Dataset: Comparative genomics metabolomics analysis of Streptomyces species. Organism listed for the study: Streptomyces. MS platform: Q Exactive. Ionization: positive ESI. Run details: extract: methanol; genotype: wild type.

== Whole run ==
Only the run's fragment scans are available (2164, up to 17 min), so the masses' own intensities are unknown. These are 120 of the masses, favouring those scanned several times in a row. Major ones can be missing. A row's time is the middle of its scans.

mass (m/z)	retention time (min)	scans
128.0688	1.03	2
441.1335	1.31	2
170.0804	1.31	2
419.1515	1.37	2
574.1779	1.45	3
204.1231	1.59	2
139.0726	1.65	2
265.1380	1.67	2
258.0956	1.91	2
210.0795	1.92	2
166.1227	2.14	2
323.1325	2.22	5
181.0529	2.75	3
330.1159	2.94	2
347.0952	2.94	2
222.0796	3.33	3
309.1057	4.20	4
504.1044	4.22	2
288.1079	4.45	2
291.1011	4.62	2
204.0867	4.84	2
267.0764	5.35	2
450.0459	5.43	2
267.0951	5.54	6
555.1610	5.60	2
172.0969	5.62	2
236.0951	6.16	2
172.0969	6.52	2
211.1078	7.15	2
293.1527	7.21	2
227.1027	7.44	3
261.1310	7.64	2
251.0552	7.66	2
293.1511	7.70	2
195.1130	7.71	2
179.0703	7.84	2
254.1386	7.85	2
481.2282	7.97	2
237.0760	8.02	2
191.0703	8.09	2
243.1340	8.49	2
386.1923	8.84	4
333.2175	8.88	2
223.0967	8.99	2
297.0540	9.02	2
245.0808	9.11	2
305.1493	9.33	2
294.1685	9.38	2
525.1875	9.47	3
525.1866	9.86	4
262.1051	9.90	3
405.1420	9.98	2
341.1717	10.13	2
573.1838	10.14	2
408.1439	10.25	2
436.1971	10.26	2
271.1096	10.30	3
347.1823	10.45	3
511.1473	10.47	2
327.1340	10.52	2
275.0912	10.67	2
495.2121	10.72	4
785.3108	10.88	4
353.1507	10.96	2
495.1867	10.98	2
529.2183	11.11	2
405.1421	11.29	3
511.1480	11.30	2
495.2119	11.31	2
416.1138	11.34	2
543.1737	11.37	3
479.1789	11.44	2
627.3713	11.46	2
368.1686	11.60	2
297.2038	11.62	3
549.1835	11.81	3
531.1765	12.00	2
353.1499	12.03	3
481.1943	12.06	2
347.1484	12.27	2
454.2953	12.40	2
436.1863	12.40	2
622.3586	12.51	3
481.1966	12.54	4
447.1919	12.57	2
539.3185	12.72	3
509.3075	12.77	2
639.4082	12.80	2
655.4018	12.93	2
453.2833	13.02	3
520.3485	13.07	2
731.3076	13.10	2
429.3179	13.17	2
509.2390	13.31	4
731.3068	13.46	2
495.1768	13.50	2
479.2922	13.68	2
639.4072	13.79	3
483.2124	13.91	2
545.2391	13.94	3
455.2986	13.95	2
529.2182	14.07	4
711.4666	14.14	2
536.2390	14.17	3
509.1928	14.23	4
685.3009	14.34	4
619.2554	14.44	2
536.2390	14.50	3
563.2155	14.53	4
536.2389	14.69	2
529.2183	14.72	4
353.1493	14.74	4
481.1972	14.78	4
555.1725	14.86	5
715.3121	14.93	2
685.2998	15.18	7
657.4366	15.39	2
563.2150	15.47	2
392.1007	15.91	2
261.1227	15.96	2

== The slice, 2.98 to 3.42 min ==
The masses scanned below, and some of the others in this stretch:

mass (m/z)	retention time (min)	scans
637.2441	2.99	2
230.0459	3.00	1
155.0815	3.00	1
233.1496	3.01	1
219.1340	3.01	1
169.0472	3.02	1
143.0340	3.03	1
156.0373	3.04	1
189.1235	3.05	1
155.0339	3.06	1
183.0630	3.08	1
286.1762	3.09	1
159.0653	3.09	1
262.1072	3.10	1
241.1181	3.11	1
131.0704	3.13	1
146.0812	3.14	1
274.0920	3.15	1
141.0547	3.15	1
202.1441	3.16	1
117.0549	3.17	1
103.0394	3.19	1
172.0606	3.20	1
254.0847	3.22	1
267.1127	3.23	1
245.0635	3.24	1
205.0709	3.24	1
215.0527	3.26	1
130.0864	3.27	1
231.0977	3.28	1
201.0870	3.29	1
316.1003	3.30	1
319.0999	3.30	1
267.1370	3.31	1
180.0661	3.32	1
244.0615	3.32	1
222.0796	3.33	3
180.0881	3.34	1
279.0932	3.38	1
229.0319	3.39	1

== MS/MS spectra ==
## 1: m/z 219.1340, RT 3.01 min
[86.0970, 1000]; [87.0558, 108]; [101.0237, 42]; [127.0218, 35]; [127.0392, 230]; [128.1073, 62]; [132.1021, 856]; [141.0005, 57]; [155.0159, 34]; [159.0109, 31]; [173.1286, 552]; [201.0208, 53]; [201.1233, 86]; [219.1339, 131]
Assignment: [M+H]+ of C9H18N2O4; a weak lead is Serylleucine, CC(C)CC(NC(=O)C(N)CO)C(=O)O or something close to it.
Assigned peaks:
m/z 86.0970 C5H12N+
m/z 87.0558 C3H7N2O+
m/z 101.0237 C4H5O3+
m/z 127.0392 C6H7O3+
m/z 128.1073 C7H14NO+ (loss of C2H5NO3)
m/z 132.1021 C6H14NO2+ (loss of C3H5NO2)
m/z 173.1286 C8H17N2O2+ (loss of CH2O2)
m/z 201.1233 C9H17N2O3+ (loss of H2O)
m/z 219.1339 C9H19N2O4+ (precursor)

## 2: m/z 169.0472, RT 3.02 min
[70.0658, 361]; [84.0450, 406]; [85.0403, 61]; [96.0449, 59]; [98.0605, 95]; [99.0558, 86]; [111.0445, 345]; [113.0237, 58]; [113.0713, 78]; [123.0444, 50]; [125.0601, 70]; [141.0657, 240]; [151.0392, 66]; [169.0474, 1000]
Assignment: Low-mass fragments fit 113.0237 C5H5O3+, 99.0558 C4H7N2O+, 96.0449 C5H6NO+. No confident formula. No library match.

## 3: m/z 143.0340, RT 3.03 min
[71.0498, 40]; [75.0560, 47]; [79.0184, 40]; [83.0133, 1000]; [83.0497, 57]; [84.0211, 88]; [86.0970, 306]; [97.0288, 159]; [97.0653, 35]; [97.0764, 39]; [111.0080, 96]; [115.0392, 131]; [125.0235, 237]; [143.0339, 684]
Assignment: Mass differences fit H2O to 125.0235, CO to 115.0392, CH2O2 to 97.0288, C2H4O2 to 83.0133. Low-mass fragments fit 125.0235 C6H5O3+, 115.0392 C5H7O3+, 111.0080 C5H3O3+, 97.0288 C5H5O2+, 83.0497 C5H7O+, 83.0133 C4H3O2+. No confident formula. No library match.

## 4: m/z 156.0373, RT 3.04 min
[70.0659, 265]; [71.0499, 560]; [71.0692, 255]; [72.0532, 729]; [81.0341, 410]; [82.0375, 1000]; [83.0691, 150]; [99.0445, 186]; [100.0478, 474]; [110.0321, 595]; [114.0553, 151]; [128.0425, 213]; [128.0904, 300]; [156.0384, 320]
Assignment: Mass differences fit CO to 128.0425, CH2O2 to 110.0321, C2H2O3 to 82.0375. Low-mass fragments fit 81.0341 C5H5O+. No confident formula. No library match.

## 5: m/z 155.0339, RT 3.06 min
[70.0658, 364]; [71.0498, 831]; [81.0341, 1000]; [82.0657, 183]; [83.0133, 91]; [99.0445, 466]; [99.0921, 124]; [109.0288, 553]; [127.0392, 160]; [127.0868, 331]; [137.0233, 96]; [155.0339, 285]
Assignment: Mass differences fit CO to 127.0392, CH2O2 to 109.0288, C2H2O3 to 81.0341. Low-mass fragments fit 137.0233 C7H5O3+, 127.0392 C6H7O3+, 109.0288 C6H5O2+, 99.0445 C5H7O2+, 83.0133 C4H3O2+, 81.0341 C5H5O+. No confident formula. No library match.

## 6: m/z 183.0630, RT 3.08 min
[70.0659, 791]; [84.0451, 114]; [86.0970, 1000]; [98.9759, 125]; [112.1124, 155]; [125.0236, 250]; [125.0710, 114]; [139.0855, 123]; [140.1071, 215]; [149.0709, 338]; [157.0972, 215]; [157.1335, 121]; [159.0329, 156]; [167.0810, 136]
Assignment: Low-mass fragments fit 125.0710 C6H9N2O+, 125.0236 C6H5O3+. No confident formula. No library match.

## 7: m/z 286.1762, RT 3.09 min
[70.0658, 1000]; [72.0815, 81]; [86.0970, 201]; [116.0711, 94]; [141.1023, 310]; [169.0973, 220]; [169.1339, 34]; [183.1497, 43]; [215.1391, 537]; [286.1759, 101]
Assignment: [M+H]+ of C13H23N3O4; a weak lead is Ala-Pro-Val, CC(N)C(=O)N1CCCC1C(=O)NC(C(=O)O)C(C)C or something close to it.
Assigned peaks:
m/z 70.0658 C4H8N+
m/z 72.0815 C4H10N+
m/z 86.0970 C5H12N+
m/z 116.0711 C5H10NO2+
m/z 141.1023 C7H13N2O+
m/z 169.0973 C8H13N2O2+
m/z 183.1497 C10H19N2O+
m/z 215.1391 C10H19N2O3+ (loss of C3H5NO)
m/z 286.1759 C13H24N3O4+ (precursor)

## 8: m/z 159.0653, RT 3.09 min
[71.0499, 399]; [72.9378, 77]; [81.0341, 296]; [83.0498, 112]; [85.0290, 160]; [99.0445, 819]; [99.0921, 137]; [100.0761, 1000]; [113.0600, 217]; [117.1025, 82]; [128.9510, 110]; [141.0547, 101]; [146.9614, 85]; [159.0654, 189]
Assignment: Likely formula C7H10O4 ([M+H]+, ion C7H11O4+).
Assigned peaks:
m/z 71.0499 C4H7O+ (loss of C3H4O3)
m/z 81.0341 C5H5O+ (loss of C2H6O3)
m/z 83.0498 C5H7O+ (loss of C2H4O3)
m/z 85.0290 C4H5O2+ (loss of C3H6O2)
m/z 99.0445 C5H7O2+ (loss of C2H4O2)
m/z 113.0600 C6H9O2+ (loss of CH2O2)
m/z 141.0547 C7H9O3+ (loss of H2O)
m/z 159.0654 C7H11O4+ (precursor)

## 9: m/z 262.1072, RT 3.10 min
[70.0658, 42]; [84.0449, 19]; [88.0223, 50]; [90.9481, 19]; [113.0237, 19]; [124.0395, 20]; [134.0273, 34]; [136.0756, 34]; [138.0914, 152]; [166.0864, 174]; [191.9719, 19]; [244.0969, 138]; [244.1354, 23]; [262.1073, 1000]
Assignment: Best ion formula, uncertain: C14H16NO4+.
Assigned peaks:
m/z 70.0658 C4H8N+
m/z 84.0449 C4H6NO+
m/z 113.0237 C5H5O3+
m/z 124.0395 C6H6NO2+
m/z 136.0756 C8H10NO+
m/z 138.0914 C8H12NO+
m/z 166.0864 C9H12NO2+ (loss of C5H4O2)
m/z 244.0969 C14H14NO3+ (loss of H2O)
m/z 262.1073 C14H16NO4+ (precursor)

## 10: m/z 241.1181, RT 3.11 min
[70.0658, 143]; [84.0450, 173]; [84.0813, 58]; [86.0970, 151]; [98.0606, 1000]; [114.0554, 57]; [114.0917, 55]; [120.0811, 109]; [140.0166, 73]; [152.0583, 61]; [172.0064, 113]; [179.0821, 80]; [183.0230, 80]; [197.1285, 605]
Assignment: Ion formula C11H17N2O4+; adduct and structure open. This scan alone may not settle the call.
Assigned peaks:
m/z 70.0658 C4H8N+
m/z 84.0450 C4H6NO+
m/z 84.0813 C5H10N+
m/z 86.0970 C5H12N+
m/z 98.0606 C5H8NO+
m/z 114.0554 C5H8NO2+
m/z 114.0917 C6H12NO+
m/z 120.0811 C8H10N+
m/z 179.0821 C9H11N2O2+ (loss of C2H6O2)
m/z 197.1285 C10H17N2O2+ (loss of CO2)

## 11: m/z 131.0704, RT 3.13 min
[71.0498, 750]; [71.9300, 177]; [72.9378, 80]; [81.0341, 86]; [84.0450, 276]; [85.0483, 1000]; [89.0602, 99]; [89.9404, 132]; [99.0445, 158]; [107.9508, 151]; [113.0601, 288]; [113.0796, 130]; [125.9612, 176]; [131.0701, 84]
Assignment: Likely formula C6H10O3 ([M+H]+, ion C6H11O3+). Much of the strong signal is not assigned to this ion.

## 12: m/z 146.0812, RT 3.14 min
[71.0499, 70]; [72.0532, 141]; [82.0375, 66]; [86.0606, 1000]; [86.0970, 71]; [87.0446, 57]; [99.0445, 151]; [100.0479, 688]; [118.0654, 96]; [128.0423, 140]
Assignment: [M+H]+ of C6H11NO3; best candidate, uncertain: 4-acetamidobutanoate, CC(=O)NCCCC(=O)O.
Assigned peaks:
m/z 71.0499 C4H7O+ (loss of C2H5NO2)
m/z 86.0606 C4H8NO+ (loss of C2H4O2)
m/z 87.0446 C4H7O2+ (loss of C2H5NO)
m/z 99.0445 C5H7O2+ (loss of CH5NO)
Chance of each structure for C6H11NO3 [M+H]+:
63% 4-acetamidobutanoate, CC(=O)NCCCC(=O)O
37% something else

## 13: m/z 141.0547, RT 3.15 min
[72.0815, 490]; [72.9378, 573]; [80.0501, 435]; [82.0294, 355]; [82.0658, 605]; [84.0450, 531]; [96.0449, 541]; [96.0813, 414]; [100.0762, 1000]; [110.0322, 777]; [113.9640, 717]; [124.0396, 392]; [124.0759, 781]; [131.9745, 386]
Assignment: Low-mass fragments fit 96.0449 C5H6NO+, 84.0450 C4H6NO+, 82.0294 C4H4NO+, 80.0501 C5H6N+. Commonly read as 84.0450 (glutamate or glutamine fragment), though other structures fit. No confident formula. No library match.

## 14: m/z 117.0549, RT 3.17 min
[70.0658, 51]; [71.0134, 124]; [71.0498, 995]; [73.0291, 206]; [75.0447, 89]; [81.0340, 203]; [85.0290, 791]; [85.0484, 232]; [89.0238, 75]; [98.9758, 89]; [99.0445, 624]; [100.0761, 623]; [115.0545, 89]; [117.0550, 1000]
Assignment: Likely formula C5H8O3 ([M+H]+, ion C5H9O3+).
Assigned peaks:
m/z 71.0134 C3H3O2+ (loss of C2H6O)
m/z 71.0498 C4H7O+ (loss of CH2O2)
m/z 73.0291 C3H5O2+ (loss of C2H4O)
m/z 75.0447 C3H7O2+ (loss of C2H2O)
m/z 81.0340 C5H5O+ (loss of 2 H2O)
m/z 85.0290 C4H5O2+ (loss of CH4O)
m/z 89.0238 C3H5O3+ (loss of C2H4)
m/z 99.0445 C5H7O2+ (loss of H2O)
m/z 117.0550 C5H9O3+ (precursor)

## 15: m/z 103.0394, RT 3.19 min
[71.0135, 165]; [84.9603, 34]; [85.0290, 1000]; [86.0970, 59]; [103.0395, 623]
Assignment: Mass differences fit H2O to 85.0290, CH4O to 71.0135. Low-mass fragments fit 85.0290 C4H5O2+. No confident formula. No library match.

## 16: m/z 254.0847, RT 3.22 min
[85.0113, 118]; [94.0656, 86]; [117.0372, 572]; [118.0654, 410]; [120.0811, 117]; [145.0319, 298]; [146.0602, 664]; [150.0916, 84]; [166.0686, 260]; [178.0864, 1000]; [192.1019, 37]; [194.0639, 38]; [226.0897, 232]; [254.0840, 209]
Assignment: Best ion formula, uncertain: C12H16NO3S+.
Assigned peaks:
m/z 85.0113 C4H5S+
m/z 94.0656 C6H8N+
m/z 117.0372 C5H9OS+
m/z 118.0654 C8H8N+
m/z 120.0811 C8H10N+
m/z 145.0319 C6H9O2S+
m/z 146.0602 C9H8NO+
m/z 150.0916 C9H12NO+
m/z 166.0686 C9H12NS+ (loss of C3H4O3)
m/z 178.0864 C10H12NO2+ (loss of C2H4OS)
m/z 226.0897 C11H16NO2S+ (loss of CO)
m/z 254.0840 C12H16NO3S+ (precursor)

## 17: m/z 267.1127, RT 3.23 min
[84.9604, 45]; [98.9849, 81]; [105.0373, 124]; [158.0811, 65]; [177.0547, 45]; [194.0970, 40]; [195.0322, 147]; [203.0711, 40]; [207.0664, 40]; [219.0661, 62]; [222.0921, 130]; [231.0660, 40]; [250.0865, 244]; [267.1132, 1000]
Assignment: Likely formula C16H14N2O2 ([M+H]+, ion C16H15N2O2+).

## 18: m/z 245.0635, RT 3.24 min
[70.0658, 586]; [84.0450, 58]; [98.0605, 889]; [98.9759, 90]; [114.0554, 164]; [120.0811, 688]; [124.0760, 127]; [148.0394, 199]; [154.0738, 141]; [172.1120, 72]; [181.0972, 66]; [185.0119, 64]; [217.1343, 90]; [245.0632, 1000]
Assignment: Low-mass fragments fit 148.0394 C8H6NO2+, 124.0760 C7H10NO+, 114.0554 C5H8NO2+, 98.0605 C5H8NO+, 84.0450 C4H6NO+. No confident formula. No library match.

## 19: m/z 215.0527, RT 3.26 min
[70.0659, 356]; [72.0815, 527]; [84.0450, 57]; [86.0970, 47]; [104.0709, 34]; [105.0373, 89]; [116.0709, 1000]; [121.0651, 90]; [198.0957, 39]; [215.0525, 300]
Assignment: Low-mass fragments fit 84.0450 C4H6NO+. No confident formula. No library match.

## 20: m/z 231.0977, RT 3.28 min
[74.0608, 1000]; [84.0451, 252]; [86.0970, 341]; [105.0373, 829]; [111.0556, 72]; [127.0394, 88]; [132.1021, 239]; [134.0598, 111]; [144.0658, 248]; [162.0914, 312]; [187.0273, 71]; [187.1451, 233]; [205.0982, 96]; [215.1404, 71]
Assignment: Ion formula C9H15N2O5+; adduct and structure open. Likely class: Carboxylic acids and derivatives. This scan alone may not settle the call.
Assigned peaks:
m/z 74.0608 C3H8NO+
m/z 84.0451 C4H6NO+
m/z 86.0970 C5H12N+
m/z 111.0556 C5H7N2O+
m/z 127.0394 C6H7O3+
m/z 132.1021 C6H14NO2+ (loss of C3HNO3)
m/z 134.0598 C8H8NO+
m/z 144.0658 C6H10NO3+ (loss of C3H5NO2)
Chance of each structure:
20% CC(O)C(NC(=O)C1CCC(=O)N1)C(=O)O as [M+H]+
16% Glu-Thr, CC(O)C(NC(=O)C(N)CCC(=O)O)C(=O)O as [M+H-H2O]+
3% gamma-glutamylthreonine, CC(O)C(NC(=O)CCC(N)C(=O)O)C(=O)O as [M+H-H2O]+
61% something else

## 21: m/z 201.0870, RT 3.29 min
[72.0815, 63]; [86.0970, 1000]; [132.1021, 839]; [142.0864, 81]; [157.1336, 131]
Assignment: Ion formula C8H13N2O4+; adduct and structure open. This scan alone may not settle the call.
Assigned peaks:
m/z 72.0815 C4H10N+
m/z 86.0970 C5H12N+
m/z 142.0864 C7H12NO2+ (loss of CHNO2)
Chance of each structure:
35% 2-[[(2S)-5-oxopyrrolidine-2-carbonyl]amino]propanoic acid, CC(NC(=O)C1CCC(=O)N1)C(=O)O as [M+H]+
9% r-glutamyl alanine, CC(NC(=O)C(N)CCC(=O)O)C(=O)O as [M+H-H2O]+
56% something else

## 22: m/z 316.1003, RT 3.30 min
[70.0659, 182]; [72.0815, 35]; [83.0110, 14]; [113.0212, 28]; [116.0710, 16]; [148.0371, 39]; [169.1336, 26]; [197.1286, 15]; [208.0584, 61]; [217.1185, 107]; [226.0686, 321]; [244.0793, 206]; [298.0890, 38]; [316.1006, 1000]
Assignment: [M+Na]+ of C11H19NO8; probably N-Acetylmuramic Acid, CC(=O)NC1C(O)OC(CO)C(O)C1OC(C)C(=O)O or a near isomer.
Assigned peaks:
m/z 70.0659 C4H8N+
m/z 72.0815 C4H10N+
m/z 83.0110 C2H4NaO2+
m/z 113.0212 C3H6NaO3+
m/z 116.0710 C5H10NO2+
m/z 148.0371 C6H7NNaO2+
m/z 208.0584 C8H11NNaO4+
m/z 226.0686 C8H13NNaO5+ (loss of C3H6O3)
m/z 244.0793 C8H15NNaO6+ (loss of C3H4O2)
m/z 316.1006 C11H19NNaO8+ (precursor)
Chance of each structure for C11H19NO8 [M+Na]+:
62% N-Acetylmuramic Acid, CC(=O)NC1C(O)OC(CO)C(O)C1OC(C)C(=O)O
4% CC(=O)NC1C(O)OC(CO)C(O)C1OC(=O)C(C)O
4% 2-Acetamido-4-O-(1-carboxyethyl)-2-deoxyglucose, CC(=O)NC1C(O)OC(CO)C(OC(C)C(=O)O)C1O
30% something else

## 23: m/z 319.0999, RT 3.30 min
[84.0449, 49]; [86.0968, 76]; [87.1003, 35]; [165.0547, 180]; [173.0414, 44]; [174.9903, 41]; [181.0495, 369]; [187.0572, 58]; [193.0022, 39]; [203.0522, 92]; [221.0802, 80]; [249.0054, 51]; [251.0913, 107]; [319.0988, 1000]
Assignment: Mass differences fit C5H8O4 to 187.0572, C6H10O4 to 173.0414. Low-mass fragments fit 86.0968 C5H12N+, 84.0449 C4H6NO+. Commonly read as 86.0968 (leucine or isoleucine immonium), though other structures fit. No confident formula. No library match.

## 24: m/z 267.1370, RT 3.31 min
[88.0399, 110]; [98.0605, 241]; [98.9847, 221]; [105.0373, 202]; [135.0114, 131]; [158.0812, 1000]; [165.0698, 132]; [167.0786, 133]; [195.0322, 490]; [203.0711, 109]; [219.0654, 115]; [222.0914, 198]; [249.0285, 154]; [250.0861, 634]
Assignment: Low-mass fragments fit 88.0399 C3H6NO2+. No confident formula. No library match.

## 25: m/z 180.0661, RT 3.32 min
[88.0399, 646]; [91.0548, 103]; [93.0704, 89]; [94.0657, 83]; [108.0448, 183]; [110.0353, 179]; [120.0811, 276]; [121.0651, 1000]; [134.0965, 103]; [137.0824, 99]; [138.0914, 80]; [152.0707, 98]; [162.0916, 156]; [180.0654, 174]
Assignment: Best ion formula, uncertain: C9H10NO3+.
Assigned peaks:
m/z 88.0399 C3H6NO2+ (loss of C6H4O)
m/z 91.0548 C7H7+ (loss of C2H3NO3)
m/z 93.0704 C7H9+ (loss of C2HNO3)
m/z 94.0657 C6H8N+ (loss of C3H2O3)
m/z 108.0448 C6H6NO+ (loss of C3H4O2)
m/z 121.0651 C8H9O+ (loss of CHNO2)
m/z 152.0707 C8H10NO2+ (loss of CO)
m/z 180.0654 C9H10NO3+ (precursor)

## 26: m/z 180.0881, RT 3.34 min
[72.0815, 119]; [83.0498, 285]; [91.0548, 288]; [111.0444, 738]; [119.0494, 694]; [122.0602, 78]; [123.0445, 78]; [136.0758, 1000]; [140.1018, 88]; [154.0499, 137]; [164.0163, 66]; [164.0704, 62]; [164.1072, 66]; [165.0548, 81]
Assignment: Low-mass fragments fit 136.0758 C8H10NO+, 123.0445 C7H7O2+, 122.0602 C7H8NO+, 111.0444 C6H7O2+. Commonly read as 136.0758 (tyrosine immonium), though other structures fit. No confident formula. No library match.

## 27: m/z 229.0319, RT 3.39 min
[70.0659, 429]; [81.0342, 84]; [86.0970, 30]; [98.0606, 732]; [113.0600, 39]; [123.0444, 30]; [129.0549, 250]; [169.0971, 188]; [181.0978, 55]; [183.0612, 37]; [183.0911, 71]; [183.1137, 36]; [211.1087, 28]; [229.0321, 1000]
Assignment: Low-mass fragments fit 129.0549 C6H9O3+. No confident formula. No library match.

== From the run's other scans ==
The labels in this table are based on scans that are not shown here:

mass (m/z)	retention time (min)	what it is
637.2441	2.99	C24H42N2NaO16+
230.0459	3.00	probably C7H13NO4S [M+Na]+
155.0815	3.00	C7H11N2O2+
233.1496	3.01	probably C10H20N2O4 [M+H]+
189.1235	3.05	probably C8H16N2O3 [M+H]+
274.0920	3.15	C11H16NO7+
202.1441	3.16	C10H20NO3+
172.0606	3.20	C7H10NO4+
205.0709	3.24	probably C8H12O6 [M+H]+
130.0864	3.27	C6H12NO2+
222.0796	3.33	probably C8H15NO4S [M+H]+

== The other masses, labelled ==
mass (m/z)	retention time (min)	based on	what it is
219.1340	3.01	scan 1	tentatively Serylleucine or an isomer, C9H18N2O4 [M+H]+
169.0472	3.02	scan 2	no label
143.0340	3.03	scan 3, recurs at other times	no label (perhaps background, or a peak's tail)
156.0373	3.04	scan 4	no label
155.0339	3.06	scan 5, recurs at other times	no label (perhaps background, or a peak's tail)
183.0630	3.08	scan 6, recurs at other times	no label (perhaps background, or a peak's tail)
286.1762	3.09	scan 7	tentatively Ala-Pro-Val or an isomer, C13H23N3O4 [M+H]+
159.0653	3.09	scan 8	probably C7H10O4 [M+H]+
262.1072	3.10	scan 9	tentatively C14H16NO4+
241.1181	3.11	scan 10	probably C11H17N2O4+
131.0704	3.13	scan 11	probably C6H10O3 [M+H]+ (the spectrum may be mixed)
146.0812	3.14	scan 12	tentatively 4-acetamidobutanoate, C6H11NO3 [M+H]+
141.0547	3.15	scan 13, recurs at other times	no label (perhaps background, or a peak's tail)
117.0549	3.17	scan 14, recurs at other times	probably C5H8O3 [M+H]+ (perhaps background, or a peak's tail)
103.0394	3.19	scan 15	no label
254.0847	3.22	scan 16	tentatively C12H16NO3S+
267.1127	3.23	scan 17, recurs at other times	probably C16H14N2O2 [M+H]+ (perhaps background, or a peak's tail)
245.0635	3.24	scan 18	no label
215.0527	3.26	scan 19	no label
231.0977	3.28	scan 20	probably C9H15N2O5+
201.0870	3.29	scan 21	probably C8H13N2O4+
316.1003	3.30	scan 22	likely N-Acetylmuramic Acid or an isomer, C11H19NO8 [M+Na]+
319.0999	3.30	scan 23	no label
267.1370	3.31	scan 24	no label
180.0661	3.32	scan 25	tentatively C9H10NO3+
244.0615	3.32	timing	probably [M+Na]+ of the molecule that gives 222.0796 (C8H15NO4S)
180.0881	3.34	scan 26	no label
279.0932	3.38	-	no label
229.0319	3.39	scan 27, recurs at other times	no label (perhaps background, or a peak's tail)

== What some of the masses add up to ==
- At 3.33 min, 2 masses probably come from one molecule, C8H15NO4S: 222.0796 [M+H]+ and 244.0615 [M+Na]+.